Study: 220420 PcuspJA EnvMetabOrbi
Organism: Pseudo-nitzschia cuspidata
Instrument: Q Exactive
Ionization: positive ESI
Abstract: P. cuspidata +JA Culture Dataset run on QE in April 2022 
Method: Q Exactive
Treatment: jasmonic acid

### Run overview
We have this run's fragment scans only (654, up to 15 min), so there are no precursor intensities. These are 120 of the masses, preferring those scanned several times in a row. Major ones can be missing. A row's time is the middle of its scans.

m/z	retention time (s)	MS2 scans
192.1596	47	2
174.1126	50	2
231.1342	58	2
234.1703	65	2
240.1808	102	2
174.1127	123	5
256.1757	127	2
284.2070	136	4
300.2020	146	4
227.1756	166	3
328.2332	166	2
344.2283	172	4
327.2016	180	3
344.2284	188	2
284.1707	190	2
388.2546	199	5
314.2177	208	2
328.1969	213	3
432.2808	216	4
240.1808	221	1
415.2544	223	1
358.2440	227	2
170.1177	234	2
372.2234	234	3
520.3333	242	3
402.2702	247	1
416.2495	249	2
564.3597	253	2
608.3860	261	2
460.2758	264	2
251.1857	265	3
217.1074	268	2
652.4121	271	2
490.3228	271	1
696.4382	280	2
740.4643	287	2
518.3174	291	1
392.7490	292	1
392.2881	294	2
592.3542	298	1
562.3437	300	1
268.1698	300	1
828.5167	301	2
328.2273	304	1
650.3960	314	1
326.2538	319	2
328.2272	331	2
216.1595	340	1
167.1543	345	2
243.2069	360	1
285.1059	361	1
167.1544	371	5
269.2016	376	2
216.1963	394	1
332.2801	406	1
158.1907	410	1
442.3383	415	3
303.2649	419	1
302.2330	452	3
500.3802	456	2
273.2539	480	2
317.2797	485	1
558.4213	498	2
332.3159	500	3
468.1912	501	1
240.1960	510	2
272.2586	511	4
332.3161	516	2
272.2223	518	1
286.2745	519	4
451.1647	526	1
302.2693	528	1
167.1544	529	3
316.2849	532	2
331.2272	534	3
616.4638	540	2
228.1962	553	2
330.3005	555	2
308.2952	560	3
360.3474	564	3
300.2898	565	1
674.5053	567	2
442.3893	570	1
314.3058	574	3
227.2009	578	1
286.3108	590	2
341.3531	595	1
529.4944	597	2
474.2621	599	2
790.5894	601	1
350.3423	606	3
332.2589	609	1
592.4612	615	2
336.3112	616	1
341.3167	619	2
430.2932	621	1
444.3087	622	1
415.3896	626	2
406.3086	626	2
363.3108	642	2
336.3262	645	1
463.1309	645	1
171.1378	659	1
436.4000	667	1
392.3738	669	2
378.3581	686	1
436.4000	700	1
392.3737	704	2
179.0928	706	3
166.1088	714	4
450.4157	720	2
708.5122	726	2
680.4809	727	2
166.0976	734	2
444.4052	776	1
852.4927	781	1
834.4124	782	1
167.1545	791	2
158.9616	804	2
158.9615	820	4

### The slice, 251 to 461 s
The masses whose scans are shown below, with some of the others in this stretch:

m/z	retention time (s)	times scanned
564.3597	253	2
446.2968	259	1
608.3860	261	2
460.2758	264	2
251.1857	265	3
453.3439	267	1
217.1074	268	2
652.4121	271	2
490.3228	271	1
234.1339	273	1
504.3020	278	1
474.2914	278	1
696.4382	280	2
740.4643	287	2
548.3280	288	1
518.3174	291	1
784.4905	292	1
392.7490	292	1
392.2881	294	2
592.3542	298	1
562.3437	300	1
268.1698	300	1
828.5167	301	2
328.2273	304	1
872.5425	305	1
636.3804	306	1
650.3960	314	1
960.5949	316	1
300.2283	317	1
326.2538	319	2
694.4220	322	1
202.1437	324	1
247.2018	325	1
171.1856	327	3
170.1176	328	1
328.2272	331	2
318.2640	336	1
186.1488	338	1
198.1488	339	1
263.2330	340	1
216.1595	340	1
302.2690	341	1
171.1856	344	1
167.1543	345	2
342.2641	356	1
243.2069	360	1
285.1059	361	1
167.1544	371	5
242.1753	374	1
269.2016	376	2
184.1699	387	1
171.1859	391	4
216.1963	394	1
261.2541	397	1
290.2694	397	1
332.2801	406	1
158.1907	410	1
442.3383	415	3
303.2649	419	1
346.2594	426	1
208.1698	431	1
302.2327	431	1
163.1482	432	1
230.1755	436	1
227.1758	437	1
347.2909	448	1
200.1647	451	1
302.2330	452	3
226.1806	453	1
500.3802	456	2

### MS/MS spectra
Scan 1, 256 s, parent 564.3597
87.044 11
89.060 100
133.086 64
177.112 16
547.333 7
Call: Neutral formula C24H50O13 ([M+NH4]+); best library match dodecaethylene glycol, SMILES OCCOCCOCCOCCOCCOCCOCCOCCOCCOCCOCCOCCO. Compound class: Organic oxygen compounds > Organooxygen compounds.
Peaks:
  m/z 87.044 C4H7O2+
  m/z 89.060 C4H9O2+
  m/z 133.086 C6H13O3+
  m/z 177.112 C8H17O4+
  m/z 547.333 C24H51O13+ (NH3 lost)

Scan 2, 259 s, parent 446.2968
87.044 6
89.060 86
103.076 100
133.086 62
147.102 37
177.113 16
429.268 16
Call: Likely formula C19H40O10 ([M+NH4]+, ion C19H44NO10+). Likely class: Organooxygen compounds.
Structure candidates for C19H40O10 [M+NH4]+, most likely first:
  nonaethylene glycol monomethyl ether, COCCOCCOCCOCCOCCOCCOCCOCCOCCO 0.50
  other 0.50
Peaks:
  m/z 87.044 C4H7O2+
  m/z 89.060 C4H9O2+
  m/z 103.076 C5H11O2+
  m/z 133.086 C6H13O3+
  m/z 147.102 C7H15O3+
  m/z 177.113 C8H17O4+

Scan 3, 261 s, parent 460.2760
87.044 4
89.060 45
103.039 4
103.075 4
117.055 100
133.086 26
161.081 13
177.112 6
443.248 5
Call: Likely COC(=O)COCCOCCOCCOCCOCCOCCOCCOCCO (C19H38O11, [M+NH4]+). Likely class: Carboxylic acids and derivatives.
Structure candidates for C19H38O11 [M+NH4]+, most likely first:
  COC(=O)COCCOCCOCCOCCOCCOCCOCCOCCO 0.74
  O=C(O)CCOCCOCCOCCOCCOCCOCCOCCOCCO 0.05
  other 0.21
Peaks:
  m/z 87.044 C4H7O2+
  m/z 89.060 C4H9O2+
  m/z 103.039 C4H7O3+
  m/z 103.075 C5H11O2+
  m/z 117.055 C5H9O3+
  m/z 133.086 C6H13O3+
  m/z 161.081 C7H13O4+
  m/z 177.112 C8H17O4+
  m/z 443.248 C19H39O11+ (NH3 lost)

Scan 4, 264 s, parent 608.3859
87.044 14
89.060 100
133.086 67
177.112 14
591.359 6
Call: C26H54O14, [M+NH4]+: HO-PEG13-OH or an isomer (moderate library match). OCCOCCOCCOCCOCCOCCOCCOCCOCCOCCOCCOCCOCCO.
Peaks:
  m/z 87.044 C4H7O2+
  m/z 89.060 C4H9O2+
  m/z 133.086 C6H13O3+
  m/z 177.112 C8H17O4+

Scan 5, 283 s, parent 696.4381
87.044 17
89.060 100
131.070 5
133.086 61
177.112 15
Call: Likely HO-PEG15-OH, OCCOCCOCCOCCOCCOCCOCCOCCOCCOCCOCCOCCOCCOCCOCCO (C30H62O16, [M+NH4]+). Likely class: Organooxygen compounds.
Structure candidates for C30H62O16 [M+NH4]+, most likely first:
  HO-PEG15-OH, OCCOCCOCCOCCOCCOCCOCCOCCOCCOCCOCCOCCOCCOCCOCCO 0.89
  other 0.11
Peaks:
  m/z 87.044 C4H7O2+
  m/z 89.060 C4H9O2+
  m/z 131.070 C6H11O3+
  m/z 133.086 C6H13O3+
  m/z 177.112 C8H17O4+

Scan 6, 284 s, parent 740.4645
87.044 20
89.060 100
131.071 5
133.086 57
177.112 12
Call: Likely HO-PEG16-OH, OCCOCCOCCOCCOCCOCCOCCOCCOCCOCCOCCOCCOCCOCCOCCOCCO (C32H66O17, [M+NH4]+). Likely class: Organooxygen compounds.
Structure candidates for C32H66O17 [M+NH4]+, most likely first:
  HO-PEG16-OH, OCCOCCOCCOCCOCCOCCOCCOCCOCCOCCOCCOCCOCCOCCOCCOCCO 0.84
  other 0.16
Peaks:
  m/z 87.044 C4H7O2+
  m/z 89.060 C4H9O2+
  m/z 131.071 C6H11O3+
  m/z 133.086 C6H13O3+
  m/z 177.112 C8H17O4+

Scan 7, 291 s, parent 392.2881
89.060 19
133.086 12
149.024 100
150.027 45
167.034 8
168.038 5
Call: By mass alone: 133.086 C6H13O3+, 89.060 C4H9O2+. Commonly read as 89.060 (polyethylene glycol unit), though other structures fit. No confident formula. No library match.

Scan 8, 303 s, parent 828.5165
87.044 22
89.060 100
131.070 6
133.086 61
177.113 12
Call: Likely OCCOCCOCCOCCOCCOCCOCCOCCOCCOCCOCCOCCOCCOCCOCCOCCOCCOCCO (C36H74O19, [M+NH4]+). Likely class: Organooxygen compounds.
Structure candidates for C36H74O19 [M+NH4]+, most likely first:
  OCCOCCOCCOCCOCCOCCOCCOCCOCCOCCOCCOCCOCCOCCOCCOCCOCCOCCO 0.70
  other 0.30
Peaks:
  m/z 87.044 C4H7O2+
  m/z 89.060 C4H9O2+
  m/z 131.070 C6H11O3+
  m/z 133.086 C6H13O3+
  m/z 177.113 C8H17O4+

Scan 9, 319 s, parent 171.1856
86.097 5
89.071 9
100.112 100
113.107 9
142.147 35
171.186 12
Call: Likely formula C10H22N2 ([M+H]+, ion C10H23N2+).
Structure candidates for C10H22N2 [M+H]+, most likely first:
  N,N,N',N'-tetraethylethene-1,2-diamine, CCN(C=CN(CC)CC)CC 0.17
  other 0.83
Peaks:
  m/z 86.097 C5H12N+ (C5H11N lost)
  m/z 100.112 C6H14N+ (C4H9N lost)
  m/z 113.107 C6H13N2+ (C4H10 lost)
  m/z 171.186 C10H23N2+ precursor

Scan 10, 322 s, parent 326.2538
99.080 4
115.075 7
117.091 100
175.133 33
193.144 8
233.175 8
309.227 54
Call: Tentatively PPG (5), CC(O)COC(C)COC(C)COC(C)COC(C)CO or a related isomer (C15H32O6, [M+NH4]+). Likely class: Organooxygen compounds.
Structure candidates for C15H32O6 [M+NH4]+, most likely first:
  PPG (5), CC(O)COC(C)COC(C)COC(C)COC(C)CO 0.33
  OCCCOCCCOCCCOCCCOCCCO 0.22
  CC(O)COCC(C)OCC(C)OCC(C)OCC(C)O (in silico) 0.06
  CC(O)COC(C)COCC(C)OCC(C)OCC(C)O 0.04
  CC(O)COCC(C)OC(C)COCC(C)OC(C)CO 0.03
  other 0.32
Peaks:
  m/z 99.080 C6H11O+
  m/z 115.075 C6H11O2+
  m/z 117.091 C6H13O2+
  m/z 175.133 C9H19O3+
  m/z 193.144 C9H21O4+ (C6H15NO2 lost)
  m/z 233.175 C12H25O4+
  m/z 309.227 C15H33O6+ (NH3 lost)

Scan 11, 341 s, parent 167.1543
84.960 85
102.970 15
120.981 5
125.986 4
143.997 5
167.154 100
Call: Tentative composition C10H19N2+. The call may need more than this one scan.

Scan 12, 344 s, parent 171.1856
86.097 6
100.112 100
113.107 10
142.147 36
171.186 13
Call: Likely formula C10H22N2 ([M+H]+, ion C10H23N2+).
Structure candidates for C10H22N2 [M+H]+, most likely first:
  N,N,N',N'-tetraethylethene-1,2-diamine, CCN(C=CN(CC)CC)CC 0.17
  other 0.83
Peaks:
  m/z 86.097 C5H12N+ (C5H11N lost)
  m/z 100.112 C6H14N+ (C4H9N lost)
  m/z 113.107 C6H13N2+ (C4H10 lost)
  m/z 171.186 C10H23N2+ precursor

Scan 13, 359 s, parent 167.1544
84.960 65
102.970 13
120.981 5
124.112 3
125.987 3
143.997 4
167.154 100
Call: Tentative composition C10H19N2+. The call may need more than this one scan.

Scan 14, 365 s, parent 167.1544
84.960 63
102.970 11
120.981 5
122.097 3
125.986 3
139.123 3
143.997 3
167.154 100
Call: Tentative composition C10H19N2+. The call may need more than this one scan.

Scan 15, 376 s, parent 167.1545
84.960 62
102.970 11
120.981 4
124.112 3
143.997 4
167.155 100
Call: Tentative composition C10H19N2+. The call may need more than this one scan.

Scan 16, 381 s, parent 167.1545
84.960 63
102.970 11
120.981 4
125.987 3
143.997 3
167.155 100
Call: Tentative composition C10H19N2+. The call may need more than this one scan.

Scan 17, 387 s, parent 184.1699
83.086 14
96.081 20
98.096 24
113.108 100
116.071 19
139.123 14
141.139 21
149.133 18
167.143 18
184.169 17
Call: Ion formula C11H22NO+; adduct and structure open. Some main peaks are unassigned, so the spectrum may be mixed.

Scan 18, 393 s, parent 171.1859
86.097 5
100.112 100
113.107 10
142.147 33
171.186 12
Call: Likely formula C10H22N2 ([M+H]+, ion C10H23N2+).
Structure candidates for C10H22N2 [M+H]+, most likely first:
  N,N,N',N'-tetraethylethene-1,2-diamine, CCN(C=CN(CC)CC)CC 0.17
  other 0.83
Peaks:
  m/z 86.097 C5H12N+ (C5H11N lost)
  m/z 100.112 C6H14N+ (C4H9N lost)
  m/z 113.107 C6H13N2+ (C4H10 lost)
  m/z 171.186 C10H23N2+ precursor

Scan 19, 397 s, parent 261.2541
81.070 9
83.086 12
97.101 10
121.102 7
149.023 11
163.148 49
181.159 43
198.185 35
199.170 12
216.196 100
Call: Tentative composition C14H33N2O2+.
Peaks:
  m/z 81.070 C6H9+
  m/z 83.086 C6H11+
  m/z 97.101 C7H13+
  m/z 121.102 C9H13+
  m/z 198.185 C12H24NO+
  m/z 216.196 C12H26NO2+ (C2H7N lost)

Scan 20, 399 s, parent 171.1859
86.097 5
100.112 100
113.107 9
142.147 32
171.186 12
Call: Likely formula C10H22N2 ([M+H]+, ion C10H23N2+).
Structure candidates for C10H22N2 [M+H]+, most likely first:
  N,N,N',N'-tetraethylethene-1,2-diamine, CCN(C=CN(CC)CC)CC 0.17
  other 0.83
Peaks:
  m/z 86.097 C5H12N+ (C5H11N lost)
  m/z 100.112 C6H14N+ (C4H9N lost)
  m/z 113.107 C6H13N2+ (C4H10 lost)
  m/z 171.186 C10H23N2+ precursor

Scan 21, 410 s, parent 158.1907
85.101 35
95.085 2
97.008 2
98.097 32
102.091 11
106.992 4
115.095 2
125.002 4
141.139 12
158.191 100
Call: Tentative composition C10H24N+.

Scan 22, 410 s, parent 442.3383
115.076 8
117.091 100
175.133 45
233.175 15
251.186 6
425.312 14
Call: Likely PPG (7), CC(O)COC(C)COC(C)COC(C)COC(C)COC(C)COC(C)CO (C21H44O8, [M+NH4]+). Likely class: Organooxygen compounds.
Structure candidates for C21H44O8 [M+NH4]+, most likely first:
  PPG (7), CC(O)COC(C)COC(C)COC(C)COC(C)COC(C)COC(C)CO 0.76
  CC(O)COCC(C)OCC(C)OCC(C)OCC(C)OCC(C)OCC(C)O 0.04
  other 0.20
Peaks:
  m/z 115.076 C6H11O2+
  m/z 117.091 C6H13O2+
  m/z 175.133 C9H19O3+
  m/z 233.175 C12H25O4+
  m/z 251.186 C12H27O5+ (C9H21NO3 lost)
  m/z 425.312 C21H45O8+ (NH3 lost)

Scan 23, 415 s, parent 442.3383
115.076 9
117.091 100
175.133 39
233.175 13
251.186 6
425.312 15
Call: Likely PPG (7), CC(O)COC(C)COC(C)COC(C)COC(C)COC(C)COC(C)CO (C21H44O8, [M+NH4]+). Likely class: Organooxygen compounds.
Structure candidates for C21H44O8 [M+NH4]+, most likely first:
  PPG (7), CC(O)COC(C)COC(C)COC(C)COC(C)COC(C)COC(C)CO 0.76
  CC(O)COCC(C)OCC(C)OCC(C)OCC(C)OCC(C)OCC(C)O 0.04
  other 0.20
Peaks:
  m/z 115.076 C6H11O2+
  m/z 117.091 C6H13O2+
  m/z 175.133 C9H19O3+
  m/z 233.175 C12H25O4+
  m/z 251.186 C12H27O5+ (C9H21NO3 lost)
  m/z 425.312 C21H45O8+ (NH3 lost)

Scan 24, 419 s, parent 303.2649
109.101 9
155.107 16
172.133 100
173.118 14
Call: Tentative formulas, best first: C16H35N2O3+, score 0.69. The first would be C16H34N2O3 as [M+H]+. If C16H35N2O3+: fragments: 173.118 C9H17O3+, 172.133 C9H18NO2+, 155.107 C9H15O2+, 109.101 C8H13+. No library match.

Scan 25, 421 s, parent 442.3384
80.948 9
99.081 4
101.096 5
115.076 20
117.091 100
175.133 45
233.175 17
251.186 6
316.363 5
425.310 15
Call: Likely PPG (7), CC(O)COC(C)COC(C)COC(C)COC(C)COC(C)COC(C)CO (C21H44O8, [M+NH4]+). Likely class: Organooxygen compounds.
Structure candidates for C21H44O8 [M+NH4]+, most likely first:
  PPG (7), CC(O)COC(C)COC(C)COC(C)COC(C)COC(C)COC(C)CO 0.75
  CC(O)COCC(C)OCC(C)OCC(C)OCC(C)OCC(C)OCC(C)O 0.04
  other 0.21
Peaks:
  m/z 99.081 C6H11O+
  m/z 101.096 C6H13O+
  m/z 115.076 C6H11O2+
  m/z 117.091 C6H13O2+
  m/z 175.133 C9H19O3+
  m/z 233.175 C12H25O4+
  m/z 251.186 C12H27O5+ (C9H21NO3 lost)

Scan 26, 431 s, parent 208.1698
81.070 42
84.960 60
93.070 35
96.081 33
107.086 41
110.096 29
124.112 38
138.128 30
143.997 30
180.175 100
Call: Tentative composition C13H22NO+.
Structure candidates for C13H23NO2 [M+H-H2O]+, most likely first:
  12-cyanododecanoic acid, N#CCCCCCCCCCCCC(=O)O 0.12
  other 0.88
Peaks:
  m/z 81.070 C6H9+ (C7H13NO lost)
  m/z 93.070 C7H9+ (C6H13NO lost)
  m/z 96.081 C6H10N+ (C7H12O lost)
  m/z 107.086 C8H11+ (C5H11NO lost)
  m/z 110.096 C7H12N+ (C6H10O lost)
  m/z 124.112 C8H14N+ (C5H8O lost)
  m/z 138.128 C9H16N+ (C4H6O lost)
  m/z 180.175 C12H22N+ (CO lost)

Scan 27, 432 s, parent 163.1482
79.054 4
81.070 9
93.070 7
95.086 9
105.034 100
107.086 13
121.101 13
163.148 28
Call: Tentative composition C12H19+. Some main peaks are unassigned, so the spectrum may be mixed.

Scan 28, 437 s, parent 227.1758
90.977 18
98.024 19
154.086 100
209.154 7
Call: Likely formula C12H22N2O2 ([M+H]+, ion C12H23N2O2+).
Structure candidates for C12H22N2O2 [M+H]+, most likely first:
  N,N'-dibutylbut-2-enediamide, CCCCNC(=O)C=CC(=O)NCCCC 0.18
  N,N'-bis(2-methylpropyl)but-2-enediamide, CC(C)CNC(=O)C=CC(=O)NCC(C)C 0.03
  other 0.79
Peaks:
  m/z 98.024 C4H4NO2+ (C8H19N lost)
  m/z 154.086 C8H12NO2+ (C4H11N lost)

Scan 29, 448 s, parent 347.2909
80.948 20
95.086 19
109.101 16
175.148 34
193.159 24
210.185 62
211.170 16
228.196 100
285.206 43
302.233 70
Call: Precursor loses C2H7N to 302.233. By mass alone: 109.101 C8H13+, 95.086 C7H11+. Tentative formulas, best first: C18H39N2O4+, score 0.16. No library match.

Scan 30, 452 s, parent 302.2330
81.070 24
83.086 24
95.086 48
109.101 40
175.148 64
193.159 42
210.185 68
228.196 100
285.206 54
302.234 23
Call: Ion formula C16H32NO4+; adduct and structure open.
Peaks:
  m/z 81.070 C6H9+
  m/z 83.086 C6H11+
  m/z 95.086 C7H11+
  m/z 109.101 C8H13+ (C8H19NO4 lost)
  m/z 175.148 C13H19+
  m/z 193.159 C13H21O+
  m/z 210.185 C13H24NO+ (C3H8O3 lost)
  m/z 228.196 C13H26NO2+ (C3H6O2 lost)
  m/z 285.206 C16H29O4+ (NH3 lost)
  m/z 302.234 C16H32NO4+ precursor

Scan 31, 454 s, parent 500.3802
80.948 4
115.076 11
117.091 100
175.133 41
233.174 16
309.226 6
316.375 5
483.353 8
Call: Likely PPG (8), CC(O)COC(C)COC(C)COC(C)COC(C)COC(C)COC(C)COC(C)CO (C24H50O9, [M+NH4]+). Likely class: Organooxygen compounds.
Structure candidates for C24H50O9 [M+NH4]+, most likely first:
  PPG (8), CC(O)COC(C)COC(C)COC(C)COC(C)COC(C)COC(C)COC(C)CO 0.76
  OCCCOCCCOCCCOCCCOCCCOCCCOCCCOCCCO 0.05
  CC(O)COC(C)COC(C)COC(C)COCC(C)OCC(C)OCC(C)OCC(C)O 0.04
  other 0.15
Peaks:
  m/z 115.076 C6H11O2+
  m/z 117.091 C6H13O2+
  m/z 175.133 C9H19O3+
  m/z 233.174 C12H25O4+
  m/z 483.353 C24H51O9+ (NH3 lost)

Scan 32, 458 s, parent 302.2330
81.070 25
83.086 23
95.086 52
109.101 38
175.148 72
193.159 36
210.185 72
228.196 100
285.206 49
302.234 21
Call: Ion formula C16H32NO4+; adduct and structure open.
Peaks:
  m/z 81.070 C6H9+
  m/z 83.086 C6H11+
  m/z 95.086 C7H11+
  m/z 109.101 C8H13+ (C8H19NO4 lost)
  m/z 175.148 C13H19+
  m/z 193.159 C13H21O+
  m/z 210.185 C13H24NO+ (C3H8O3 lost)
  m/z 228.196 C13H26NO2+ (C3H6O2 lost)
  m/z 285.206 C16H29O4+ (NH3 lost)
  m/z 302.234 C16H32NO4+ precursor

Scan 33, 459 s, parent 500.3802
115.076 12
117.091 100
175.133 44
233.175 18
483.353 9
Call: Likely PPG (8), CC(O)COC(C)COC(C)COC(C)COC(C)COC(C)COC(C)COC(C)CO (C24H50O9, [M+NH4]+). Likely class: Organooxygen compounds.
Structure candidates for C24H50O9 [M+NH4]+, most likely first:
  PPG (8), CC(O)COC(C)COC(C)COC(C)COC(C)COC(C)COC(C)COC(C)CO 0.77
  OCCCOCCCOCCCOCCCOCCCOCCCOCCCOCCCO 0.05
  CC(O)COC(C)COC(C)COC(C)COCC(C)OCC(C)OCC(C)OCC(C)O 0.04
  other 0.14
Peaks:
  m/z 115.076 C6H11O2+
  m/z 117.091 C6H13O2+
  m/z 175.133 C9H19O3+
  m/z 233.175 C12H25O4+
  m/z 483.353 C24H51O9+ (NH3 lost)

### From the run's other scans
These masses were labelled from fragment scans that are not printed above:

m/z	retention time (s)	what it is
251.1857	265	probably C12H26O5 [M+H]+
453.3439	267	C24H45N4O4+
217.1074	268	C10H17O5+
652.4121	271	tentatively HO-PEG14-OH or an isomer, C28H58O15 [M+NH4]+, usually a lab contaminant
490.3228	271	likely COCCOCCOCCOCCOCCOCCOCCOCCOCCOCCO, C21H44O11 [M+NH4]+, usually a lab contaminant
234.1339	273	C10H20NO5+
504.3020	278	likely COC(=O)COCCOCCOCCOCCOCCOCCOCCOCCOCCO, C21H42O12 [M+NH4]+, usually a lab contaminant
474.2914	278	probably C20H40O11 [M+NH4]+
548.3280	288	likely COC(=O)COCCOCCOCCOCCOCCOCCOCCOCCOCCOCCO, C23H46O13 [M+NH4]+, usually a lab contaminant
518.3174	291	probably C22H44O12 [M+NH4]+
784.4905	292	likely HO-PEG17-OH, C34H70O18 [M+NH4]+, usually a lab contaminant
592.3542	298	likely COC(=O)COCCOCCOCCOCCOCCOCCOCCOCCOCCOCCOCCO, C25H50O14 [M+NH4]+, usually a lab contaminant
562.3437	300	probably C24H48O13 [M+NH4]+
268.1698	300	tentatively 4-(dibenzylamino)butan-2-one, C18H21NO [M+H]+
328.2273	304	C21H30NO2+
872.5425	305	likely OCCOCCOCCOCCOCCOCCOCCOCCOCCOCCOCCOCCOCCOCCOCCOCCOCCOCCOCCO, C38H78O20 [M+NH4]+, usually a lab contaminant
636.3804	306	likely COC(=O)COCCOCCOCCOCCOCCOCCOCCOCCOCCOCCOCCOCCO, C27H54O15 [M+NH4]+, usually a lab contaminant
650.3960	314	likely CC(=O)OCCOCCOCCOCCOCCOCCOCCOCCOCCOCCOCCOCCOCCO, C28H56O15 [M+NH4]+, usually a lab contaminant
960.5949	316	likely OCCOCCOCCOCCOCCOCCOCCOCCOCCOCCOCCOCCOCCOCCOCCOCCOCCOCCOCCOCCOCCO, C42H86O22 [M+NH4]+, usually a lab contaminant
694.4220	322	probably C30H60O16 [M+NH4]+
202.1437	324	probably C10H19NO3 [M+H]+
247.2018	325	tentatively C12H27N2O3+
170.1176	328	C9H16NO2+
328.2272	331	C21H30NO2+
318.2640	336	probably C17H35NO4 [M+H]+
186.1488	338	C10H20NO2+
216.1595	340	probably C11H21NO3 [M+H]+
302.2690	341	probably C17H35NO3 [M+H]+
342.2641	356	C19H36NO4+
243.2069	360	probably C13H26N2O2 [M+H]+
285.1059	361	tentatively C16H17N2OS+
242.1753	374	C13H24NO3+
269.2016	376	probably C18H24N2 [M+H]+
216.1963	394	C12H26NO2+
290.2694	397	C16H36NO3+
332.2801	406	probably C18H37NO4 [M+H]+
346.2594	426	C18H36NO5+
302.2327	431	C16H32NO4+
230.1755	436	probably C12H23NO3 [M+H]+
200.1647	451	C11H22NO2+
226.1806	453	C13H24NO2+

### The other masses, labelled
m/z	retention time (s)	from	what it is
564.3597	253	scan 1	putatively dodecaethylene glycol, C24H50O13 [M+NH4]+, usually a lab contaminant
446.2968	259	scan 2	probably C19H40O10 [M+NH4]+, in a PEG-type series, so probably a contaminant
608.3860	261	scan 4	tentatively HO-PEG13-OH or an isomer, C26H54O14 [M+NH4]+, usually a lab contaminant
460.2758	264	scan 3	likely COC(=O)COCCOCCOCCOCCOCCOCCOCCOCCO, C19H38O11 [M+NH4]+, usually a lab contaminant
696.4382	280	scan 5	likely HO-PEG15-OH, C30H62O16 [M+NH4]+, usually a lab contaminant
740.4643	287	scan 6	likely HO-PEG16-OH, C32H66O17 [M+NH4]+, usually a lab contaminant
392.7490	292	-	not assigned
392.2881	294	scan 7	not assigned
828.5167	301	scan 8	likely OCCOCCOCCOCCOCCOCCOCCOCCOCCOCCOCCOCCOCCOCCOCCOCCOCCOCCO, C36H74O19 [M+NH4]+, usually a lab contaminant
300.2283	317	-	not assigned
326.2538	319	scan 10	tentatively PPG (5) or an isomer, C15H32O6 [M+NH4]+, usually a lab contaminant
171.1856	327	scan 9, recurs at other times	probably C10H22N2 [M+H]+ (perhaps background, or a peak's tail)
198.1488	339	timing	probably [M+H-H2O]+ of the molecule that gives 216.1595 (C11H21NO3)
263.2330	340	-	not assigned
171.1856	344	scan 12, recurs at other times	probably C10H22N2 [M+H]+ (perhaps background, or a peak's tail)
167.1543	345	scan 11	tentatively C10H19N2+
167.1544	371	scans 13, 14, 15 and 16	tentatively C10H19N2+
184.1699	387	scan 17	probably C11H22NO+ (the spectrum may be mixed)
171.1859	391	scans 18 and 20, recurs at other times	probably C10H22N2 [M+H]+ (perhaps background, or a peak's tail)
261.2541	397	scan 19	tentatively C14H33N2O2+
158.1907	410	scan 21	tentatively C10H24N+
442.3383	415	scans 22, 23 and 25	likely PPG (7), C21H44O8 [M+NH4]+, usually a lab contaminant
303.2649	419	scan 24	not assigned
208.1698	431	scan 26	tentatively C13H22NO+
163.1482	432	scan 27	tentatively C12H19+ (the spectrum may be mixed)
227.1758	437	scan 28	probably C12H22N2O2 [M+H]+
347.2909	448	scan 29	not assigned
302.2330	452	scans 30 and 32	C16H32NO4+
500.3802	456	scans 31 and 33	likely PPG (8), C24H50O9 [M+NH4]+, usually a lab contaminant

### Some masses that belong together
- At 340 s, 2 masses probably come from one molecule, C11H21NO3: 216.1595 [M+H]+ and 198.1488 [M+H-H2O]+.